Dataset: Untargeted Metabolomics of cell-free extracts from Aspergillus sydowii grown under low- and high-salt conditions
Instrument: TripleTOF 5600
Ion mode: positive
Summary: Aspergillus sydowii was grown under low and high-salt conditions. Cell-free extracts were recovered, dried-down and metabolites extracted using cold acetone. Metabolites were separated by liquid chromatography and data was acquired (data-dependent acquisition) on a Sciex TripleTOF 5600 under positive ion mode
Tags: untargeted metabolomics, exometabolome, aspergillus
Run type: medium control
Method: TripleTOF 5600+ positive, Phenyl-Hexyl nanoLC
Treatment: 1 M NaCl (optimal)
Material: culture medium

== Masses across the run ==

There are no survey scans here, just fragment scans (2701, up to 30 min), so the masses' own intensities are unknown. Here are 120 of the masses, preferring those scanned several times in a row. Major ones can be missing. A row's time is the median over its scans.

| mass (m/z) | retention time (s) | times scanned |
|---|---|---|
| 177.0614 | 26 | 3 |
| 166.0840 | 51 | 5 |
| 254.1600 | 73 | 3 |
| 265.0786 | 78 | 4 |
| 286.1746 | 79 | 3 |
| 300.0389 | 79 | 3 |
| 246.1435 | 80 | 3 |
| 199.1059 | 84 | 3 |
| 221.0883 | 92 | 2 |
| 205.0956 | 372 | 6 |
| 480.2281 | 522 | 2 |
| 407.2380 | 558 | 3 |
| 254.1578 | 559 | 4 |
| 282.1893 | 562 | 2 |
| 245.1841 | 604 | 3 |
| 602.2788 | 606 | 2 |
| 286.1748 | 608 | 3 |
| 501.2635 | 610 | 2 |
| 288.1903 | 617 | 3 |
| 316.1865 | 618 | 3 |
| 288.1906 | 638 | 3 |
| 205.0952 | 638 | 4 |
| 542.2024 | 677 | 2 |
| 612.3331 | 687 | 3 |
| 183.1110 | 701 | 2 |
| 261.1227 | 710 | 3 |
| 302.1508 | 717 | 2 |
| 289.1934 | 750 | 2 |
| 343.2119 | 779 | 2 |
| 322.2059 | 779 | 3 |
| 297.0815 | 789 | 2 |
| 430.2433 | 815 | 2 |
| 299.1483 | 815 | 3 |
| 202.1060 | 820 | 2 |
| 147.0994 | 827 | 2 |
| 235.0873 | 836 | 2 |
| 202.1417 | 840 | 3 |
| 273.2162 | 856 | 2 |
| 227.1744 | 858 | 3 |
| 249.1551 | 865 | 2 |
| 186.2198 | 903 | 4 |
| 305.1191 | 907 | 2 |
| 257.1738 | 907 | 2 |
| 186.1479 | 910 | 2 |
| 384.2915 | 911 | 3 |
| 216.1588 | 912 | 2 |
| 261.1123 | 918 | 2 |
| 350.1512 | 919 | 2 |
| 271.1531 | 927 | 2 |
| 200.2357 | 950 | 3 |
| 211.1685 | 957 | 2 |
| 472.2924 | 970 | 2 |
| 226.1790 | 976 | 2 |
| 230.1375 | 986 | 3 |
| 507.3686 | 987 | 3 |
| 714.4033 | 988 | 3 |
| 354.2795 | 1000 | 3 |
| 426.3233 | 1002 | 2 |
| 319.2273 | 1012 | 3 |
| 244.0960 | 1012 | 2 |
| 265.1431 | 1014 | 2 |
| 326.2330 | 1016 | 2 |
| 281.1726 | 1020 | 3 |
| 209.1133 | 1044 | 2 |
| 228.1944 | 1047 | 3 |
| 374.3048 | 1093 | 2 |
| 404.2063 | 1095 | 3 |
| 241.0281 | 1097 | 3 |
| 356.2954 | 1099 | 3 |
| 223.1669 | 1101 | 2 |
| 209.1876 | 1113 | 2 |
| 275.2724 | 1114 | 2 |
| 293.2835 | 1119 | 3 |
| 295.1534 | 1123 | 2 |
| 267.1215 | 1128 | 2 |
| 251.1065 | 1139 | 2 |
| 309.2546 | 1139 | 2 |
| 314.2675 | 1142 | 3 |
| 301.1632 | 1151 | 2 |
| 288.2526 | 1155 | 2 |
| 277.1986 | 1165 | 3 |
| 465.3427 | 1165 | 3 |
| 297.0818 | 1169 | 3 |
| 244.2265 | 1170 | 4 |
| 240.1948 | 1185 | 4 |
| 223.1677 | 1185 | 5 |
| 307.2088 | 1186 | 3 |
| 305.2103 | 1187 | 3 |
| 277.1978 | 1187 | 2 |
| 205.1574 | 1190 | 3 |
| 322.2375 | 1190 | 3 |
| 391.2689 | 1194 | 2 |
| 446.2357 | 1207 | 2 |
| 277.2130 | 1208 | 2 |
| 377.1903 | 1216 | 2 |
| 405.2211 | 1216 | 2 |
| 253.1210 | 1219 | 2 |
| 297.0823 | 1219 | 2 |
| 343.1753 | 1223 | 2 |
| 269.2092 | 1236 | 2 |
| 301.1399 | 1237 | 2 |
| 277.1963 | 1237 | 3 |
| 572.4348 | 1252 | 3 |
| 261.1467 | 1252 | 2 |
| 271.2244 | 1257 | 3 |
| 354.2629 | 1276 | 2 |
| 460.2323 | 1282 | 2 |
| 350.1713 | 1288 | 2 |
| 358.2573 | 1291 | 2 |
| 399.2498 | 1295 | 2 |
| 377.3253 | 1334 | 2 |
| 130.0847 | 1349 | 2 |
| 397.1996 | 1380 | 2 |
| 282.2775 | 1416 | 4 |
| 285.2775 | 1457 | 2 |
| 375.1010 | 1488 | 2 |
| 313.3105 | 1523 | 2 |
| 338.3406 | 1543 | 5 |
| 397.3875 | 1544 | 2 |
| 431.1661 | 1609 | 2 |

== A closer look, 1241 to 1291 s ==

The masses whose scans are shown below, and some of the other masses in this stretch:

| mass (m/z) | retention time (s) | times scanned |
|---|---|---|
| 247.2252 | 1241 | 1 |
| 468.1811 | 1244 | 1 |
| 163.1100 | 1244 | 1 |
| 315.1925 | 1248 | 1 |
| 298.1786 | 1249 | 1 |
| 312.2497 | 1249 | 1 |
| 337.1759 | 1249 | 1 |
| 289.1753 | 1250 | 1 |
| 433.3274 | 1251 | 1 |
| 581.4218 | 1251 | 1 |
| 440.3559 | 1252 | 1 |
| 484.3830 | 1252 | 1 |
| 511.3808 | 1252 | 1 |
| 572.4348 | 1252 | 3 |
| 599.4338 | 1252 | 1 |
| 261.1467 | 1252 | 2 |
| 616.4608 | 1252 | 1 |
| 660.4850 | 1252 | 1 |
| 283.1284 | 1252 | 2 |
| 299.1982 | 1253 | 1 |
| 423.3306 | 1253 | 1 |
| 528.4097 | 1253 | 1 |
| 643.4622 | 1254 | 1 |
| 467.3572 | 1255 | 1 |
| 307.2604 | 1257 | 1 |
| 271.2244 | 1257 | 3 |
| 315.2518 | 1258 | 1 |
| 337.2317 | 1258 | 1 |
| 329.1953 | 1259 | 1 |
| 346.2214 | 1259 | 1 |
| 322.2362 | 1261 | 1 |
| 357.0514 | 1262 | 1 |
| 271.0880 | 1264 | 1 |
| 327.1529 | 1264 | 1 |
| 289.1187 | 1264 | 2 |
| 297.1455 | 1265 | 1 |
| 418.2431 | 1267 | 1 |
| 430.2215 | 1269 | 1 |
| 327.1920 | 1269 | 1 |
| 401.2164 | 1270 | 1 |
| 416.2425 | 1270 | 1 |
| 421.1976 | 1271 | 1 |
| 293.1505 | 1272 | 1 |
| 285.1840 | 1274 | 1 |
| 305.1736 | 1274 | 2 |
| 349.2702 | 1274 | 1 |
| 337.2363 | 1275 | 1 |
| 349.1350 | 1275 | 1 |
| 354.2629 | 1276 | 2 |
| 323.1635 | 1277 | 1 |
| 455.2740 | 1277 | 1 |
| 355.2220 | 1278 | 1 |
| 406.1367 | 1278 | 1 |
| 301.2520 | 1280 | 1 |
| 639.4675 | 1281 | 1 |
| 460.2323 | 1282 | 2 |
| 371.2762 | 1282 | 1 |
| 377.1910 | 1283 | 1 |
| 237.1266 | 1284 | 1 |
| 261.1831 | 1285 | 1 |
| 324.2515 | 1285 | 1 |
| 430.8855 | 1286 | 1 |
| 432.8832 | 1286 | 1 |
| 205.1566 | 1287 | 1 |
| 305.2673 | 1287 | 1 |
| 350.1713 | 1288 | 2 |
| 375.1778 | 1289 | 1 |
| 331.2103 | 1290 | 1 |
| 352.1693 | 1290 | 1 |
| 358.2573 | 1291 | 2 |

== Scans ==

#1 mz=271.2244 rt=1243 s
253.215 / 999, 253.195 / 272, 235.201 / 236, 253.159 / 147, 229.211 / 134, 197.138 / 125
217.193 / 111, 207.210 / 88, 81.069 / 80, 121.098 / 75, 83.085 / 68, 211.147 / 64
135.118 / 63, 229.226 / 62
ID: Ion formula probably C16H31O3+. A better scan would help confirm this.

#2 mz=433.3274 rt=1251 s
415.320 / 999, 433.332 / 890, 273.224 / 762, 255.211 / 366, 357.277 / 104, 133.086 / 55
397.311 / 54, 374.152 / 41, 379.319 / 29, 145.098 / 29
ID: Ion C27H45O4+, likely [M+H]+ of C27H44O4; structure open.
Fragment ions:
- 255.211 = C19H27+
- 273.224 = C19H29O+
- 357.277 = C24H37O2+ loss of C3H8O2
- 397.311 = C27H41O2+ loss of 2 H2O
- 415.320 = C27H43O3+ loss of H2O
- 433.332 = C27H45O4+ precursor
Ranked candidates for C27H44O4 [M+H]+:
- Barbourgenin, CC1C2C(CC3C4CCC5CC(O)CCC5(C)C4CCC32C)OC12CCC(CO)CO2 (10%)
- CC1C2C(CC3C4CCC5CC(O)CCC5(C)C4CCC32C)OC12CCC(C)(O)CO2 (6%)
- CC1COC(C2(O)OC3CC4C5CCC6CC(O)CCC6(C)C5CCC4(C)C3C2C)C1 (5%)
- CC1COC2(OC3CC4C5CCC6CC(O)CCC6(C)C5CCC4(C)C3C2C)C(O)C1 (5%)
- not listed (74%)

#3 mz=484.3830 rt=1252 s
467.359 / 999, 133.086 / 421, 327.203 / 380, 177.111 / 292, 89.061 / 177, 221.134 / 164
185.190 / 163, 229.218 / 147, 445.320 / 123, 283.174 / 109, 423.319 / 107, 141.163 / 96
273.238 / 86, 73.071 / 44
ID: Tentatively CCCCCCCCCCOCCOCCOCCOCCOCCOCCOCCO or a related isomer (C24H50O8, [M+NH4]+).
Fragment ions:
- 89.061 = C4H9O2+
- 133.086 = C6H13O3+
- 141.163 = C10H21+
- 185.190 = C12H25O+
- 229.218 = C14H29O2+
- 283.174 = C12H27O7+
- 327.203 = C14H31O8+
- 467.359 = C24H51O8+ loss of NH3

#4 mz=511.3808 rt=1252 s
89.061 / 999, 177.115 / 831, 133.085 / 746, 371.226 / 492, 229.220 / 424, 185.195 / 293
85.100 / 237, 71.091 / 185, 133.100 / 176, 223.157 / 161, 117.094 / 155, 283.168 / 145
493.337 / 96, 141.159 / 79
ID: The ion is C26H55O9+. Another ion of the same compound would help confirm this.
Fragment ions:
- 85.100 = C6H13+
- 89.061 = C4H9O2+
- 133.085 = C6H13O3+
- 223.157 = C10H23O5+
- 371.226 = C16H35O9+

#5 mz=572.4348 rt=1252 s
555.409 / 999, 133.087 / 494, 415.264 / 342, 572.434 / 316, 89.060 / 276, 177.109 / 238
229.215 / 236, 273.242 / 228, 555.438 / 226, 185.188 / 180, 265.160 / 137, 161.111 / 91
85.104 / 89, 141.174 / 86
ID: Ion C28H62NO10+, likely [M+NH4]+ of C28H58O10; structure open.
Fragment ions:
- 89.060 = C4H9O2+
- 133.087 = C6H13O3+
- 229.215 = C14H29O2+
- 265.160 = C19H21O+
- 273.242 = C16H33O3+
- 555.409 = C28H59O10+ loss of NH3
- 572.434 = C28H62NO10+ precursor
Ranked candidates for C28H58O10 [M+NH4]+:
- CCCCCCCCCCOCCOCCOCCOCCOCCOCCOCCOCCOCCO (44%)
- not listed (56%)

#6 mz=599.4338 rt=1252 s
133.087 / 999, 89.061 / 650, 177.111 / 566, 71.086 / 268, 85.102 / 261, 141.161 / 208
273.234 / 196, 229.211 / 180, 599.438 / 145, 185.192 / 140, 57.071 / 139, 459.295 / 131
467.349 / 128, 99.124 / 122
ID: Tentatively CCCCCCCCCCOCCOCCOCCOCCOCCOCCOCCOCCOCCOCCO or a related isomer (C30H62O11, [M+H]+).
Fragment ions:
- 57.071 = C4H9+
- 71.086 = C5H11+
- 85.102 = C6H13+
- 89.061 = C4H9O2+
- 133.087 = C6H13O3+
- 177.111 = C8H17O4+
- 185.192 = C12H25O+
- 599.438 = C30H63O11+ precursor

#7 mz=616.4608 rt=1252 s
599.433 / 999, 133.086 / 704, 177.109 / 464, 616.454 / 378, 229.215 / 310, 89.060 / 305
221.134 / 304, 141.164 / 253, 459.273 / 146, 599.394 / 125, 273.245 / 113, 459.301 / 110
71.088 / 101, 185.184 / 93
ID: Comes out with scan 6, and the two masses fit one molecule, C30H62O11, as [M+H]+ there and [M+NH4]+ here. So this ion is probably C30H66NO11+.
Fragment ions:
- 89.060 = C4H9O2+
- 133.086 = C6H13O3+
- 141.164 = C10H21+
- 221.134 = C17H17+
- 229.215 = C14H29O2+
- 273.245 = C16H33O3+
- 599.433 = C30H63O11+ loss of NH3
Ranked candidates for C30H62O11 [M+NH4]+:
- CCCCCCCCCCOCCOCCOCCOCCOCCOCCOCCOCCOCCOCCO (46%)
- not listed (54%)

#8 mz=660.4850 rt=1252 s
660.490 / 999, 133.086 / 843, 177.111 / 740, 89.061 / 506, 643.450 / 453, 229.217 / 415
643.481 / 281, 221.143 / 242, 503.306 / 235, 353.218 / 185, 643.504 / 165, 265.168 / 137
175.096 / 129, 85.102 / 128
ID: Ion formula probably C32H70NO12+.
Fragment ions:
- 85.102 = C6H13+
- 89.061 = C4H9O2+
- 133.086 = C6H13O3+
- 175.096 = C8H15O4+
- 229.217 = C14H29O2+
- 353.218 = C16H33O8+
- 503.306 = C22H47O12+
- 660.490 = C32H70NO12+ precursor

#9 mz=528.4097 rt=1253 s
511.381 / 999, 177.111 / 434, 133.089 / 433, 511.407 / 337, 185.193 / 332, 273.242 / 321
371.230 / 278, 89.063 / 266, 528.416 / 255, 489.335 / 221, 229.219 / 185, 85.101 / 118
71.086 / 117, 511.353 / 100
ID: The ion is C26H58NO9+.
Fragment ions:
- 71.086 = C5H11+
- 85.101 = C6H13+
- 185.193 = C12H25O+
- 229.219 = C14H29O2+
- 273.242 = C16H33O3+
- 371.230 = C16H35O9+
- 511.381 = C26H55O9+ loss of NH3
- 528.416 = C26H58NO9+ precursor

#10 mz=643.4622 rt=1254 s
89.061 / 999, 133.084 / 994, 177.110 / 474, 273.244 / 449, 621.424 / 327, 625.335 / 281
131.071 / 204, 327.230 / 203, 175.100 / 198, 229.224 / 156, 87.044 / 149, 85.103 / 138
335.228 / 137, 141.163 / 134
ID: Ion formula probably C32H67O12+.

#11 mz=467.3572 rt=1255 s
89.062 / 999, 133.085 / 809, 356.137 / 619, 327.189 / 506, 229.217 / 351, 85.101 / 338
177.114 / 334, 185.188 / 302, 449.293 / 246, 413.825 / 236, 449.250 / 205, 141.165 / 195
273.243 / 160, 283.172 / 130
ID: Elutes with scan 3, and together they fit one molecule, C24H50O8, as [M+NH4]+ there and [M+H]+ here. The ion is then C24H51O8+.
Fragment ions:
- 85.101 = C6H13+
- 89.062 = C4H9O2+
- 133.085 = C6H13O3+
- 141.165 = C10H21+
- 177.114 = C8H17O4+
- 229.217 = C14H29O2+
- 273.243 = C16H33O3+
Ranked candidates for C24H50O8 [M+H]+:
- CCCCCCCCCCOCCOCCOCCOCCOCCOCCOCCO (38%)
- CCCCCCCCCCC(O)COCCOCCOCCOCCOCCOCCO (5%)
- not listed (57%)

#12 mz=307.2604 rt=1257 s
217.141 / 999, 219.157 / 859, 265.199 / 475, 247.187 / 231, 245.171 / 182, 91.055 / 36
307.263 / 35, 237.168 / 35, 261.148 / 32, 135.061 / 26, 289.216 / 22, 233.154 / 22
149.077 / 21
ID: Ion C20H35O2+, likely [M+H]+ of C20H34O2; structure open. Much of the strong signal is not assigned to this ion.

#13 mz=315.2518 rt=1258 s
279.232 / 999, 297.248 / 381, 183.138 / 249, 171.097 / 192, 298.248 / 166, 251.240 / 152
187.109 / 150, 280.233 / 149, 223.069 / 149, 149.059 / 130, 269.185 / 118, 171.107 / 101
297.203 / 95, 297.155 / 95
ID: Ion formula probably C18H35O4+.
Fragment ions:
- 183.138 = C11H19O2+
- 251.240 = C17H31O+ loss of CH2O2 + H2O
- 279.232 = C18H31O2+ loss of 2 H2O

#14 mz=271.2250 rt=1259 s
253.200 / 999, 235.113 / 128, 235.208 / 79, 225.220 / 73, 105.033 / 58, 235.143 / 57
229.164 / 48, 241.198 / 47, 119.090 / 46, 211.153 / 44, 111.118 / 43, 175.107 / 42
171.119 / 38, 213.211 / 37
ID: Ion formula probably C16H31O3+. A better scan would help confirm this.

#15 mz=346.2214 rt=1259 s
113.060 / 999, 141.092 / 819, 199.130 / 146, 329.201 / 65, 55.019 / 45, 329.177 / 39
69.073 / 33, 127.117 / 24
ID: Ion C17H32NO6+, likely [M+NH4]+ of C17H28O6; structure open.
Fragment ions:
- 55.019 = C3H3O+
- 113.060 = C6H9O2+
- 141.092 = C8H13O2+
- 329.201 = C17H29O6+ loss of NH3

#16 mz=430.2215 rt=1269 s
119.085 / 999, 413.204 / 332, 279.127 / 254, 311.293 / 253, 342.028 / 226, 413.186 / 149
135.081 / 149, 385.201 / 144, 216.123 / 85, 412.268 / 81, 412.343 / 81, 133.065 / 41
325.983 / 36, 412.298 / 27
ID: The ion is C24H32NO6+. Another ion of the same compound would help confirm this.
Fragment ions:
- 119.085 = C9H11+
- 133.065 = C9H9O+
- 135.081 = C9H11O+
- 216.123 = C10H18NO4+
- 385.201 = C23H29O5+ loss of CH3NO

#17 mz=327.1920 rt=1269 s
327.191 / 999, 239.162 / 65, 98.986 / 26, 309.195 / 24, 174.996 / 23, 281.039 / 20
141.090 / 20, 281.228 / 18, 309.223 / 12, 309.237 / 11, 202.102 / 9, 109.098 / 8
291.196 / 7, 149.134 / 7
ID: Ion formula probably C19H28NaO3+. Another ion of the same compound would help confirm this.
Fragment ions:
- 149.134 = C11H17+
- 239.162 = C12H24NaO3+ loss of C7H4

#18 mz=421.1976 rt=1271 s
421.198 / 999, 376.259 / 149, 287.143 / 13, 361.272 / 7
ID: The ion is C24H30NaO5+. Another ion of the same compound would help confirm this.

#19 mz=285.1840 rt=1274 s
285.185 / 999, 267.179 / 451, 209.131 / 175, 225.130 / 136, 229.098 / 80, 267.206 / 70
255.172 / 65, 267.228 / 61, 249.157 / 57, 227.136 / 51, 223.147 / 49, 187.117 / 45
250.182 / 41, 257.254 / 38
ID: Ion formula probably C19H25O2+.

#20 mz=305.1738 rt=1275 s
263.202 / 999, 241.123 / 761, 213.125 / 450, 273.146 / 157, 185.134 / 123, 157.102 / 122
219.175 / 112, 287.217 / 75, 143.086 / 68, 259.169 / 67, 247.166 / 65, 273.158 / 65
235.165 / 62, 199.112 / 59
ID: Ion formula probably C18H25O4+. A better scan would help confirm this.

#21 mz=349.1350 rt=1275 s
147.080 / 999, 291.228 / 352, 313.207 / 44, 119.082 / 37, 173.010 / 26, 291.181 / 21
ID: Ion formula probably C22H22O2P+.

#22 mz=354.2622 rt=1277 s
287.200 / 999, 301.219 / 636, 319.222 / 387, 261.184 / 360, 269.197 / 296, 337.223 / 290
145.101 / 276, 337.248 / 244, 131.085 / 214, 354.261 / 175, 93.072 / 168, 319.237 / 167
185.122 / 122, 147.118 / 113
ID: Ion formula probably C20H36NO4+.
Fragment ions:
- 93.072 = C7H9+
- 131.085 = C10H11+
- 145.101 = C11H13+
- 147.118 = C11H15+
- 261.184 = C17H25O2+
- 287.200 = C19H27O2+
- 301.219 = C20H29O2+ loss of 2 H2O + NH3

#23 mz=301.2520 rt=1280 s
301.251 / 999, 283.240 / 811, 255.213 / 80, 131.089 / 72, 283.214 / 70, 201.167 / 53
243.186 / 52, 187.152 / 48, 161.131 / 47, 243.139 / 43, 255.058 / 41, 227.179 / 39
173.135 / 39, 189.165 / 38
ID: Ion formula probably C21H33O+.

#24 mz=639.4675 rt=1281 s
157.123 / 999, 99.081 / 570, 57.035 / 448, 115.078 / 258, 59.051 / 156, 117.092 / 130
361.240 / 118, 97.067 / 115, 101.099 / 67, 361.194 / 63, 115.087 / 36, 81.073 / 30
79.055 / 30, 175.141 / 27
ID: Ion formula probably C33H67O11+.
Fragment ions:
- 57.035 = C3H5O+
- 59.051 = C3H7O+
- 99.081 = C6H11O+
- 117.092 = C6H13O2+
- 157.123 = C9H17O2+
Ranked candidates:
- PPG (11), CC(O)COC(C)COC(C)COC(C)COC(C)COC(C)COC(C)COC(C)COC(C)COC(C)COC(C)CO as [M+H-H2O]+ (8%)
- C=CCOCC(C)OCC(C)OCC(C)OCC(C)OCC(C)OCC(C)OCC(C)OCC(C)OCC(C)OCC(C)O as [M+H]+ (in silico) (6%)
- C=CCOC(C)COC(C)COC(C)COC(C)COC(C)COC(C)COC(C)COC(C)COC(C)COC(C)CO as [M+H]+ (in silico) (6%)
- not listed (80%)

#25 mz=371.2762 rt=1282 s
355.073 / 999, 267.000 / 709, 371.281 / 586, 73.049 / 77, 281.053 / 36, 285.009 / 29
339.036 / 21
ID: Reads as siloxane background ion.

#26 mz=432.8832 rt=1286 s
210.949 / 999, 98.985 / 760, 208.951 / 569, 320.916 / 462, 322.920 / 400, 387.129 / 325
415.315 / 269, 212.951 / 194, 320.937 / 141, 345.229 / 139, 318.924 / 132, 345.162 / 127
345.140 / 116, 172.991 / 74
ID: Reads as inorganic or metal-containing ion. A better scan would help confirm this.

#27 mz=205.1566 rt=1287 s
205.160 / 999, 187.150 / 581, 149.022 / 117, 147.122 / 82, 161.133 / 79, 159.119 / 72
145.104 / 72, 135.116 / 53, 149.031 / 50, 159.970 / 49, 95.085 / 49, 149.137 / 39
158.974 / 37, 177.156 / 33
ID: Ion formula probably C14H21O+. A better scan would help confirm this.
Fragment ions:
- 95.085 = C7H11+
- 135.116 = C10H15+ loss of C4H6O
- 159.119 = C12H15+ loss of C2H6O
- 161.133 = C12H17+ loss of C2H4O
- 187.150 = C14H19+ loss of H2O
- 205.160 = C14H21O+ precursor

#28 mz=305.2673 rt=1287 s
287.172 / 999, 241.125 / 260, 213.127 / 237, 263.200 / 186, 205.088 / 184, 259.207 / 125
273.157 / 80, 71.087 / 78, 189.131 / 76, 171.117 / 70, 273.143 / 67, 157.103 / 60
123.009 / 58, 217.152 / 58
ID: Ion formula probably C17H37O4+. A better scan would help confirm this. Much of the strong signal is not assigned to this ion.

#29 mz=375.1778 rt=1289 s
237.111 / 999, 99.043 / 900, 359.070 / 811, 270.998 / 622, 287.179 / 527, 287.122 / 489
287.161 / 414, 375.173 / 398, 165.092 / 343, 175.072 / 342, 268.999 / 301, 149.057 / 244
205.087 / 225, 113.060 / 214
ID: Ion formula probably C21H27O6+. A better scan would help confirm this.

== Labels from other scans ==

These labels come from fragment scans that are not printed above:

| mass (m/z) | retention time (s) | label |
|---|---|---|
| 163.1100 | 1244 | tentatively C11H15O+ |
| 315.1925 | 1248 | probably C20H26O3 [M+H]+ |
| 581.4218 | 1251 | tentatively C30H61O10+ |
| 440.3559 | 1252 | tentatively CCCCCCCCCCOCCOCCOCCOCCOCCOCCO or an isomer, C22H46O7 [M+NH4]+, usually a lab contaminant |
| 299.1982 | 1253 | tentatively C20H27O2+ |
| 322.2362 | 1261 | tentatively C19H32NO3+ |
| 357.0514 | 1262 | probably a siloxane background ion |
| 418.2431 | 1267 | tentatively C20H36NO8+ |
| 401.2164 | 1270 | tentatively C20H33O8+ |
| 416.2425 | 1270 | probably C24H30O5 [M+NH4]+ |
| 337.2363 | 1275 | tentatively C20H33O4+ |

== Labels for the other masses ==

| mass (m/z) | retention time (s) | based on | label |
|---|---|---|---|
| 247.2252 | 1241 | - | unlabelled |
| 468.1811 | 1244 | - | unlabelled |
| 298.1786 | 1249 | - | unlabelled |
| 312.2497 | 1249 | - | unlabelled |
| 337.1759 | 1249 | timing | probably [M+Na]+ of the molecule that gives 315.1925 (C20H26O3) |
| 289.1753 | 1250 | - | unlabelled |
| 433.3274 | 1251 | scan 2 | probably C27H44O4 [M+H]+ |
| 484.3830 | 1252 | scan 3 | tentatively CCCCCCCCCCOCCOCCOCCOCCOCCOCCOCCO or an isomer, C24H50O8 [M+NH4]+, usually a lab contaminant |
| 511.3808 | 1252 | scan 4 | probably C26H55O9+ |
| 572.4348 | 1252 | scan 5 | probably C28H58O10 [M+NH4]+ |
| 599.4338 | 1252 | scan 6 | tentatively CCCCCCCCCCOCCOCCOCCOCCOCCOCCOCCOCCOCCOCCO or an isomer, C30H62O11 [M+H]+, usually a lab contaminant |
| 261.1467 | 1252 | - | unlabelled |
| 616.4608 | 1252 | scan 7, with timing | probably [M+NH4]+ of the molecule that gives 599.4338 (tentatively CCCCCCCCCCOCCOCCOCCOCCOCCOCCOCCOCCOCCOCCO or an isomer), usually a lab contaminant |
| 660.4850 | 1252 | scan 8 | tentatively C32H70NO12+ |
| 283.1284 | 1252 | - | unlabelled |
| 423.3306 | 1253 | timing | probably [M+H]+ of the molecule that gives 440.3559 (tentatively CCCCCCCCCCOCCOCCOCCOCCOCCOCCO or an isomer), usually a lab contaminant |
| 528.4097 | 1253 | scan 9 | C26H58NO9+ |
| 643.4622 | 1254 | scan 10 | tentatively C32H67O12+ |
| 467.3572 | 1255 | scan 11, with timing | probably [M+H]+ of the molecule that gives 484.3830 (tentatively CCCCCCCCCCOCCOCCOCCOCCOCCOCCOCCO or an isomer), usually a lab contaminant |
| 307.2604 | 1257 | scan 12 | probably C20H34O2 [M+H]+ (the spectrum may be mixed) |
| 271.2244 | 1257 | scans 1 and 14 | tentatively C16H31O3+ |
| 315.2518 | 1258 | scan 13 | tentatively C18H35O4+ |
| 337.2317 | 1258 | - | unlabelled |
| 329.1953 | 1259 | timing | probably [M+H]+ of the molecule that gives 346.2214 (C17H28O6) |
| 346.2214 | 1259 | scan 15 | probably C17H28O6 [M+NH4]+ |
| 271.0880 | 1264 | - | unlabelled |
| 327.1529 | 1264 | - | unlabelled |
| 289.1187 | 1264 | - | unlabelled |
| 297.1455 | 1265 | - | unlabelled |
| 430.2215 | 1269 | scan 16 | probably C24H32NO6+ |
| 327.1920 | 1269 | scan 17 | tentatively C19H28NaO3+ |
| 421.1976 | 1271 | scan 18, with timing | probably [M+Na]+ of the molecule that gives 416.2425 (C24H30O5) |
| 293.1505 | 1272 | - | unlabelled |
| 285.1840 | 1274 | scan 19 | tentatively C19H25O2+ |
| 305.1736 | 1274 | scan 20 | tentatively C18H25O4+ |
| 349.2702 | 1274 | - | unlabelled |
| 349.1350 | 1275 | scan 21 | tentatively C22H22O2P+ |
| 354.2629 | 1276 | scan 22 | tentatively C20H36NO4+ |
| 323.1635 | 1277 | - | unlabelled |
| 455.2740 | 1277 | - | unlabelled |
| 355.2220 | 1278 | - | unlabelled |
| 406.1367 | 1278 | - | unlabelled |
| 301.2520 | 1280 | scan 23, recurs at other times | tentatively C21H33O+ (perhaps background, or a peak's tail) |
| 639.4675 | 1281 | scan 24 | tentatively C33H67O11+ |
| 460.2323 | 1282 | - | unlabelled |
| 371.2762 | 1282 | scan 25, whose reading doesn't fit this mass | unlabelled |
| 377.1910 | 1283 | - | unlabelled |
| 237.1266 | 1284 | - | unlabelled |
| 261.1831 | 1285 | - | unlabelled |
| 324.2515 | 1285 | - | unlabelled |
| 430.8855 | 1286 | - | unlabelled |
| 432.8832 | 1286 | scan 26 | probably an inorganic or metal-containing ion |
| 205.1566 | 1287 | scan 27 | tentatively C14H21O+ |
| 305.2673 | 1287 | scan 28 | tentatively C17H37O4+ (the spectrum may be mixed) |
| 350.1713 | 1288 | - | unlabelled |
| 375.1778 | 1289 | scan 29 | tentatively C21H27O6+ |
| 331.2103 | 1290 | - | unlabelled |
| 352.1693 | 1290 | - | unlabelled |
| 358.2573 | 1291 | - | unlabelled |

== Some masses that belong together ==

- At 1248 s, 2 masses probably come from one molecule, C20H26O3: 315.1925 [M+H]+ and 337.1759 [M+Na]+.
- At 1252 s, 2 masses probably come from one molecule, tentatively CCCCCCCCCCOCCOCCOCCOCCOCCOCCO or an isomer (C22H46O7), usually a lab contaminant: 440.3559 [M+NH4]+ and 423.3306 [M+H]+.
- At 1252 s, 2 masses probably come from one molecule, tentatively CCCCCCCCCCOCCOCCOCCOCCOCCOCCOCCO or an isomer (C24H50O8), usually a lab contaminant: 484.3830 [M+NH4]+ and 467.3572 [M+H]+.
- At 1252 s, 2 masses probably come from one molecule, tentatively CCCCCCCCCCOCCOCCOCCOCCOCCOCCOCCOCCOCCOCCO or an isomer (C30H62O11), usually a lab contaminant: 599.4338 [M+H]+ and 616.4608 [M+NH4]+.
- At 1259 s, 2 masses probably come from one molecule, C17H28O6: 346.2214 [M+NH4]+ and 329.1953 [M+H]+.
- At 1270 s, 2 masses probably come from one molecule, C24H30O5: 416.2425 [M+NH4]+ and 421.1976 [M+Na]+.